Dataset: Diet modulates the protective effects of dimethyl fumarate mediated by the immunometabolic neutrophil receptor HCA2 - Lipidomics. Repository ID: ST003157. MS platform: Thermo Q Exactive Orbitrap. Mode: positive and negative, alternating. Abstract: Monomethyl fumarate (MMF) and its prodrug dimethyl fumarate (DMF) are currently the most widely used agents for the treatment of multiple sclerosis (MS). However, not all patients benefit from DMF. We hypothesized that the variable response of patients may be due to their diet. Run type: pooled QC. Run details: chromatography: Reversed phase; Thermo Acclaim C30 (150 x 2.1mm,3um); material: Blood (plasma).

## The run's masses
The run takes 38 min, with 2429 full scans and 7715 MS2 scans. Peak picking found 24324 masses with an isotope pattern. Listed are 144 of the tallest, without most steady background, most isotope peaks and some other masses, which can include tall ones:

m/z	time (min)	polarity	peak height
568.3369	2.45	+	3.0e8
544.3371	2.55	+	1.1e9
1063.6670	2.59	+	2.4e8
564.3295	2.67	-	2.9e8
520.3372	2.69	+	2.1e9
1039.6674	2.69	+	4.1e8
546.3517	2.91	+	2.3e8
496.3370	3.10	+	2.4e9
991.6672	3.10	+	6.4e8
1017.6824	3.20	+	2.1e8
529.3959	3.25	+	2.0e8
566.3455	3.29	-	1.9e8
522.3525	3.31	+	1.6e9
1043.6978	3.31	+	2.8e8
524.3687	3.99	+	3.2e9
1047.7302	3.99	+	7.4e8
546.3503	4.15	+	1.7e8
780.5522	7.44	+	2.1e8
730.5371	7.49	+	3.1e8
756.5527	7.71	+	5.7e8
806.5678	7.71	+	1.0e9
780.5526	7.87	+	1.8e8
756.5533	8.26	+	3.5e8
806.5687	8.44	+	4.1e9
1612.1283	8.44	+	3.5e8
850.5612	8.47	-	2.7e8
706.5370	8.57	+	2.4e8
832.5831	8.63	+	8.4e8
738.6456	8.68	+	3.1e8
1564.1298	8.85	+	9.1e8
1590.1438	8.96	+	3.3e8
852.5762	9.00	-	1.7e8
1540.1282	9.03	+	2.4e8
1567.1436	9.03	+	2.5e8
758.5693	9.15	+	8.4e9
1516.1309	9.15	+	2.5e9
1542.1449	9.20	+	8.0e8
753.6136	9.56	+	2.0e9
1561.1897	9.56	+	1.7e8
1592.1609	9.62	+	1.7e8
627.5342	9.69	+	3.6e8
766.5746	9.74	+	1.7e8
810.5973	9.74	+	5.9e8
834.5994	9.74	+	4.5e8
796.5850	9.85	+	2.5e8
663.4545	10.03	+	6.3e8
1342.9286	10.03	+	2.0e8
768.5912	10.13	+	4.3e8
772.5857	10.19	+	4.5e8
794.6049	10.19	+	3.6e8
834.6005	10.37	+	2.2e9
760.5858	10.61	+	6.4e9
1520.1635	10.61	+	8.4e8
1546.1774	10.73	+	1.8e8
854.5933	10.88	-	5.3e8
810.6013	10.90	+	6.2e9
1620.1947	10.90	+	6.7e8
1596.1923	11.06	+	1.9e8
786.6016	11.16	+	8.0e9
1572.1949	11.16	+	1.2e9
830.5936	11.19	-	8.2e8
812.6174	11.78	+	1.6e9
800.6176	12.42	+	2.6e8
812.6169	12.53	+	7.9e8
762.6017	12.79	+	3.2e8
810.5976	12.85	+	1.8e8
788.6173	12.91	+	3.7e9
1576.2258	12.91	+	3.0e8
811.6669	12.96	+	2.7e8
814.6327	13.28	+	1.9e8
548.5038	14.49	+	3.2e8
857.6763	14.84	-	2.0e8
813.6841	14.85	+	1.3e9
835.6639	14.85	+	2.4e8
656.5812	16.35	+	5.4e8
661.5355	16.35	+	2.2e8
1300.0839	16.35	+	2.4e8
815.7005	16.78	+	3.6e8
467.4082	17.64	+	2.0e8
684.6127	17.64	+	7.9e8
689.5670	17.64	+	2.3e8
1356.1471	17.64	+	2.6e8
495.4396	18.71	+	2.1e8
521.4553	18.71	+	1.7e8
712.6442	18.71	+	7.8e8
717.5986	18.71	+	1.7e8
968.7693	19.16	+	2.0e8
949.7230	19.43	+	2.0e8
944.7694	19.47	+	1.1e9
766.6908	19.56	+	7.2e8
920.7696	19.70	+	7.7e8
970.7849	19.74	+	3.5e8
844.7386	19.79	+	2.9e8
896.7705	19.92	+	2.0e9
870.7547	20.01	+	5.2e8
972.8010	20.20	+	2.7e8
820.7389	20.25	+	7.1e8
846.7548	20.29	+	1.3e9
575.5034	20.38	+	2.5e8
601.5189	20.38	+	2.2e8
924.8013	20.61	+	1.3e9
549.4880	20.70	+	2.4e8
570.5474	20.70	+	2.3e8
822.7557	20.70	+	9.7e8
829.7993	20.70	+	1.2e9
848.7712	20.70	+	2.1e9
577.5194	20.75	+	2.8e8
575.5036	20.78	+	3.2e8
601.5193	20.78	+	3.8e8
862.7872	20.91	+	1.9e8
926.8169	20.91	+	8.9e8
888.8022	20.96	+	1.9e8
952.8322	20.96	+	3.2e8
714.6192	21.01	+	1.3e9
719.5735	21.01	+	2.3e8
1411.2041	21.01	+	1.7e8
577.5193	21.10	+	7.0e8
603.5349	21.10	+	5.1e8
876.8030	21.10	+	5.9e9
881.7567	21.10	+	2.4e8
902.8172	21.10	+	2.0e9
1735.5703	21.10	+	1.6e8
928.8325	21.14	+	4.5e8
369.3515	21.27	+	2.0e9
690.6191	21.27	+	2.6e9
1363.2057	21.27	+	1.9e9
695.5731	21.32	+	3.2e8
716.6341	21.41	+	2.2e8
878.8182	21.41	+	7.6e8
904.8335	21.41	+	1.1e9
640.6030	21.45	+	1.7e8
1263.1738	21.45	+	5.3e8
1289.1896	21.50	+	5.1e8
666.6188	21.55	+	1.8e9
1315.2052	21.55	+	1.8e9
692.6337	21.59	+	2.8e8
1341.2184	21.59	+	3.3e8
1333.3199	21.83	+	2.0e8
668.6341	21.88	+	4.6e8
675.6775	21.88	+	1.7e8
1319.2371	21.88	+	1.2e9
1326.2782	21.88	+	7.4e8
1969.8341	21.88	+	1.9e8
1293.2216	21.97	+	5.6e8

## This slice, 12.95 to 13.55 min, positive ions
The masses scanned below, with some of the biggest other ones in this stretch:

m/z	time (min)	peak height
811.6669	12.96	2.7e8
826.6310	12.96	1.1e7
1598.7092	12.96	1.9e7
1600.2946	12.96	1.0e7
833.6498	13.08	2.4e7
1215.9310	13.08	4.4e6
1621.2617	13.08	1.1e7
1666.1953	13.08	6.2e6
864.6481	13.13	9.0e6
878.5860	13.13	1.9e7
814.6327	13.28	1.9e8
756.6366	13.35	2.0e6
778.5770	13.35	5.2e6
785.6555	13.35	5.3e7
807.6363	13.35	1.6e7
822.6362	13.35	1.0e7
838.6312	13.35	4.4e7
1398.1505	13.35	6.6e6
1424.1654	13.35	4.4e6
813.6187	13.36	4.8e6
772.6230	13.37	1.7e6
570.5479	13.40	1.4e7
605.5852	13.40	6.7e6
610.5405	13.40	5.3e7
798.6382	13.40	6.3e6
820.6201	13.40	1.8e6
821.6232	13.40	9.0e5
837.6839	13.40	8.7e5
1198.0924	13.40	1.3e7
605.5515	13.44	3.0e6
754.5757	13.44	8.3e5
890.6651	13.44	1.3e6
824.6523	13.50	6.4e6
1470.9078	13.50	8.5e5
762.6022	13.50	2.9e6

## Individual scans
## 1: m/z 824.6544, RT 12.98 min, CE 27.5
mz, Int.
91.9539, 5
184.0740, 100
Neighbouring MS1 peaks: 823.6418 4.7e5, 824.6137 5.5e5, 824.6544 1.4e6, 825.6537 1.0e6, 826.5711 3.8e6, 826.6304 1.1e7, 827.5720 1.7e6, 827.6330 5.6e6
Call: Lipid: PC O-40:4 (C48H90NO7P, [M+H]+). Sum composition; the individual chains are not resolved.
Annotated peaks:
- 184.0740 C5H15NO4P+

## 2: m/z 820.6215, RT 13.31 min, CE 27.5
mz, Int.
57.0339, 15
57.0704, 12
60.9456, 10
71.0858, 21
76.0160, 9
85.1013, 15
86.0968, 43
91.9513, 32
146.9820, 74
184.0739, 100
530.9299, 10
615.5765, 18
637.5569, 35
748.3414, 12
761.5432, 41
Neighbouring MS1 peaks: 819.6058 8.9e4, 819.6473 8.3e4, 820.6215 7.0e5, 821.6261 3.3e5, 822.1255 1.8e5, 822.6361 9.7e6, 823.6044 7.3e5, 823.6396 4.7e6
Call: Likely formula C48H86NO7P ([M+H]+, ion C48H87NO7P+). Class: Glycerophospholipids. This scan alone may not settle the call.
Annotated peaks:
- 184.0739 C5H15NO4P+
- 86.0968 C5H12N+
- 85.1013 C6H13+
- 71.0858 C5H11+
- 57.0704 C4H9+
- 57.0339 C3H5O+

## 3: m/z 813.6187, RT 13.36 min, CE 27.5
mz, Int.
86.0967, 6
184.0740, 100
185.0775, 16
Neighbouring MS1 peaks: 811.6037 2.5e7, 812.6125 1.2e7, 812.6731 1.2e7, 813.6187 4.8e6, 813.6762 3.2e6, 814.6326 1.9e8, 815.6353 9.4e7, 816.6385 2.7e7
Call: [M+H]+ of PC 38:3, C46H86NO8P. The selected precursor is its M+1 isotope peak.

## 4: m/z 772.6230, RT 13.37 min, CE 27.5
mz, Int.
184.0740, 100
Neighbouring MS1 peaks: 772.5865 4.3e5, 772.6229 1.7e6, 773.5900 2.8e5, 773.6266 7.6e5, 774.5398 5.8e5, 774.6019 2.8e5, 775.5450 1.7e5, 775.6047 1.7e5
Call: ether phosphatidylcholine; PC O-36:2; C44H86NO7P; [M+H]+. Sum composition; the individual chains are not resolved.
Annotated peaks:
- 184.0740 C5H15NO4P+

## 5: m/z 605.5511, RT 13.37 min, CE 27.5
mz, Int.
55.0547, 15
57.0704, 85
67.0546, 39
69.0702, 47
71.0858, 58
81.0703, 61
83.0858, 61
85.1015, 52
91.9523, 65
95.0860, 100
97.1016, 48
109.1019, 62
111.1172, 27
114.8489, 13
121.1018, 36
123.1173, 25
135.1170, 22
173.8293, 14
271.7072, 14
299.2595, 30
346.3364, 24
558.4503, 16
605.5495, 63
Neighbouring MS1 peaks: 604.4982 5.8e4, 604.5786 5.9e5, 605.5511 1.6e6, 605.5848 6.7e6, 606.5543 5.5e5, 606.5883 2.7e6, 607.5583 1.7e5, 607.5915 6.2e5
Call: Composition C39H73O4+; not identified further. Class: Glycerolipids.
Annotated peaks:
- 605.5495 precursor
- 299.2595 C18H35O3+
- 135.1170 C10H15+
- 123.1173 C9H15+
- 121.1018 C9H13+
- 111.1172 C8H15+
- 109.1019 C8H13+
- 97.1016 C7H13+
- 95.0860 C7H11+
- 85.1015 C6H13+
- 83.0858 C6H11+
- 81.0703 C6H9+
- 71.0858 C5H11+
- 69.0702 C5H9+
- 67.0546 C5H7+
- 57.0704 C4H9+
- 55.0547 C4H7+

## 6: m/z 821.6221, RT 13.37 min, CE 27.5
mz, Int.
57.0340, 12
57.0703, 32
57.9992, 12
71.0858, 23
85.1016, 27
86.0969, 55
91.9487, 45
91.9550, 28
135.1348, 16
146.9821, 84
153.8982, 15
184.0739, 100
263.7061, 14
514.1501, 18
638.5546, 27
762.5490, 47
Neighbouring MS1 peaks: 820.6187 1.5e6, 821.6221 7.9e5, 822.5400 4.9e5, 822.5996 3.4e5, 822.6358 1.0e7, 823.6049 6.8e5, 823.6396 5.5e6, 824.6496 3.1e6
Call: Tentatively the lipid PC O-40:6 (C48H86NO7P, [M+H]+). The selected precursor is its M+1 isotope peak.

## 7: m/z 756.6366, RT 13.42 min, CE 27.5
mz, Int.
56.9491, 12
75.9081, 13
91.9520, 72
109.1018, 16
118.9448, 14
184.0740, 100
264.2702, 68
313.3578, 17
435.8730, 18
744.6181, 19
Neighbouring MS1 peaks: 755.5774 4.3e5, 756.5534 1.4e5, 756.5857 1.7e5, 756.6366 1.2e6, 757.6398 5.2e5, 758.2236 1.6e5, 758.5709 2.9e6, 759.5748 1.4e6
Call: Level 3: HexCer 18:1;O2/20:0 | C44H85NO8 | [M+H]+. Double-bond positions are not determined.
Annotated peaks:
- 264.2702 C18H34N+
- 109.1018 C8H13+

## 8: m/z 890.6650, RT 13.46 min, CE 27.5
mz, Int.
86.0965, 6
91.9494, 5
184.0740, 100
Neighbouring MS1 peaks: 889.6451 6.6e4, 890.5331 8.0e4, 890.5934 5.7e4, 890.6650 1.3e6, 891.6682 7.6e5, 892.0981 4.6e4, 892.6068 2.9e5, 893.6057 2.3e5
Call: Lipid: PC 44:6 (C52H92NO8P, [M+H]+).
Annotated peaks:
- 184.0740 C5H15NO4P+
- 86.0965 C5H12N+

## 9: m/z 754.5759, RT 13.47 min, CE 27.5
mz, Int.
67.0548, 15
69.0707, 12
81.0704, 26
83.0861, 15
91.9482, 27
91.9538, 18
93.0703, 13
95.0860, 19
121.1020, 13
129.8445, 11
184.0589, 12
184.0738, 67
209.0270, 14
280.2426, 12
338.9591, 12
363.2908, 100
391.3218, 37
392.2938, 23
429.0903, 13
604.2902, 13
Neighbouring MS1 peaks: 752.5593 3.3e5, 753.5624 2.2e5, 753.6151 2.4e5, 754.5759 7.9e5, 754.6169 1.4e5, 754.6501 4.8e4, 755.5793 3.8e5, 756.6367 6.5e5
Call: Composition C43H81NO7P+; not identified further. Class: Glycerophospholipids.
Annotated peaks:
- 391.3218 C25H43O3+
- 363.2908 C23H39O3+
- 184.0738 C5H15NO4P+
- 121.1020 C9H13+
- 95.0860 C7H11+
- 93.0703 C7H9+
- 83.0861 C6H11+
- 81.0704 C6H9+
- 69.0707 C5H9+
- 67.0548 C5H7+

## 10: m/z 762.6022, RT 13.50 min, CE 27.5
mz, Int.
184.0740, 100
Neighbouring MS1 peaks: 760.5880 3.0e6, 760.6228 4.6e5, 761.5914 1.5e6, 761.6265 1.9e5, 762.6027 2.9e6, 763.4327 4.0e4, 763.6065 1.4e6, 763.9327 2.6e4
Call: Lipid: PC 34:0 (C42H84NO8P, [M+H]+). Sum composition; the individual chains are not resolved.
Annotated peaks:
- 184.0740 C5H15NO4P+

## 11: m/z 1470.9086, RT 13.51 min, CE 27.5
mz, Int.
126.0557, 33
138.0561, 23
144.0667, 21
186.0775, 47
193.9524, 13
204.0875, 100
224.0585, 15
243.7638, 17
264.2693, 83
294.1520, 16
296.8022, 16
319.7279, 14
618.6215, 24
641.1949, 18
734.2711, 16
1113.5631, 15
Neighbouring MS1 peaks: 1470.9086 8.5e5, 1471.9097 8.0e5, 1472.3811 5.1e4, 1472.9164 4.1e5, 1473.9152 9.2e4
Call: Fragments with one fitting formula: 144.0667 C6H10NO3+, 138.0561 C7H8NO2+.

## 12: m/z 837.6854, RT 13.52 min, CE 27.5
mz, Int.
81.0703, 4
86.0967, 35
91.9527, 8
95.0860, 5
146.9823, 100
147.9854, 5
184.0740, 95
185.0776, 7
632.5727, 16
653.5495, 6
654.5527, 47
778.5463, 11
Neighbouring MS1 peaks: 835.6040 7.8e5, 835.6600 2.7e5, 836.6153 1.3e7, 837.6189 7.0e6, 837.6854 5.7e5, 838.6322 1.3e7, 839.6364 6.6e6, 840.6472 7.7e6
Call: Fragments with one fitting formula: 95.0860 C7H11+, 86.0967 C5H12N+. The spectrum may be mixed.

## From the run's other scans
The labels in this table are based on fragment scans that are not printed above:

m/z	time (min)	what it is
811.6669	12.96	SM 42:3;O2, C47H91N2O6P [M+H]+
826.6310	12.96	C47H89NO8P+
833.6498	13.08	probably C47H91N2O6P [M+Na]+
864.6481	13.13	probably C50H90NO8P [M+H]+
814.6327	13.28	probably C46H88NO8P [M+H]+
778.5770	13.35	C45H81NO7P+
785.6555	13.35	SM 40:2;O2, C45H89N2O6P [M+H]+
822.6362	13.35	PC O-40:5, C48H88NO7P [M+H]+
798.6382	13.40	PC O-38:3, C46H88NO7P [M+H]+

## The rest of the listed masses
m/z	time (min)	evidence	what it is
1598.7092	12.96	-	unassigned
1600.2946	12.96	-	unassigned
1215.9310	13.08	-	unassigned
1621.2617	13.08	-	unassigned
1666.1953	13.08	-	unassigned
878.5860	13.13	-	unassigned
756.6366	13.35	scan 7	HexCer 18:1;O2/20:0, C44H85NO8 [M+H]+
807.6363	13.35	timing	probably [M+Na]+ of the molecule that gives 785.6555 (SM 40:2;O2)
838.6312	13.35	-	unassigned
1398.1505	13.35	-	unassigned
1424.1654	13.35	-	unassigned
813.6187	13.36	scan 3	perhaps an isotope peak of C46H87NO8P+
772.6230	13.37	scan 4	PC O-36:2, C44H86NO7P [M+H]+
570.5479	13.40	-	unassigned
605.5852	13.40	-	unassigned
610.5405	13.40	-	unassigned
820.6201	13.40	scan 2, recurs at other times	probably C48H86NO7P [M+H]+ (perhaps background, or a peak's tail)
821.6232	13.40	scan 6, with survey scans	probably an isotope peak of 820.6201
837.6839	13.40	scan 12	unassigned
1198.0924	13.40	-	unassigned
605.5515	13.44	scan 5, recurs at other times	C39H73O4+ (perhaps background, or a peak's tail)
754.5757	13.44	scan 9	C43H81NO7P+
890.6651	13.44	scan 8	PC 44:6, C52H92NO8P [M+H]+
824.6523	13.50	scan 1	PC O-40:4, C48H90NO7P [M+H]+
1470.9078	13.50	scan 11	unassigned
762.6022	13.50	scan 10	PC 34:0, C42H84NO8P [M+H]+

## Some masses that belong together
- At 13.35 min, 2 masses probably come from one molecule, SM 40:2;O2 (C45H89N2O6P): 785.6555 [M+H]+ and 807.6363 [M+Na]+.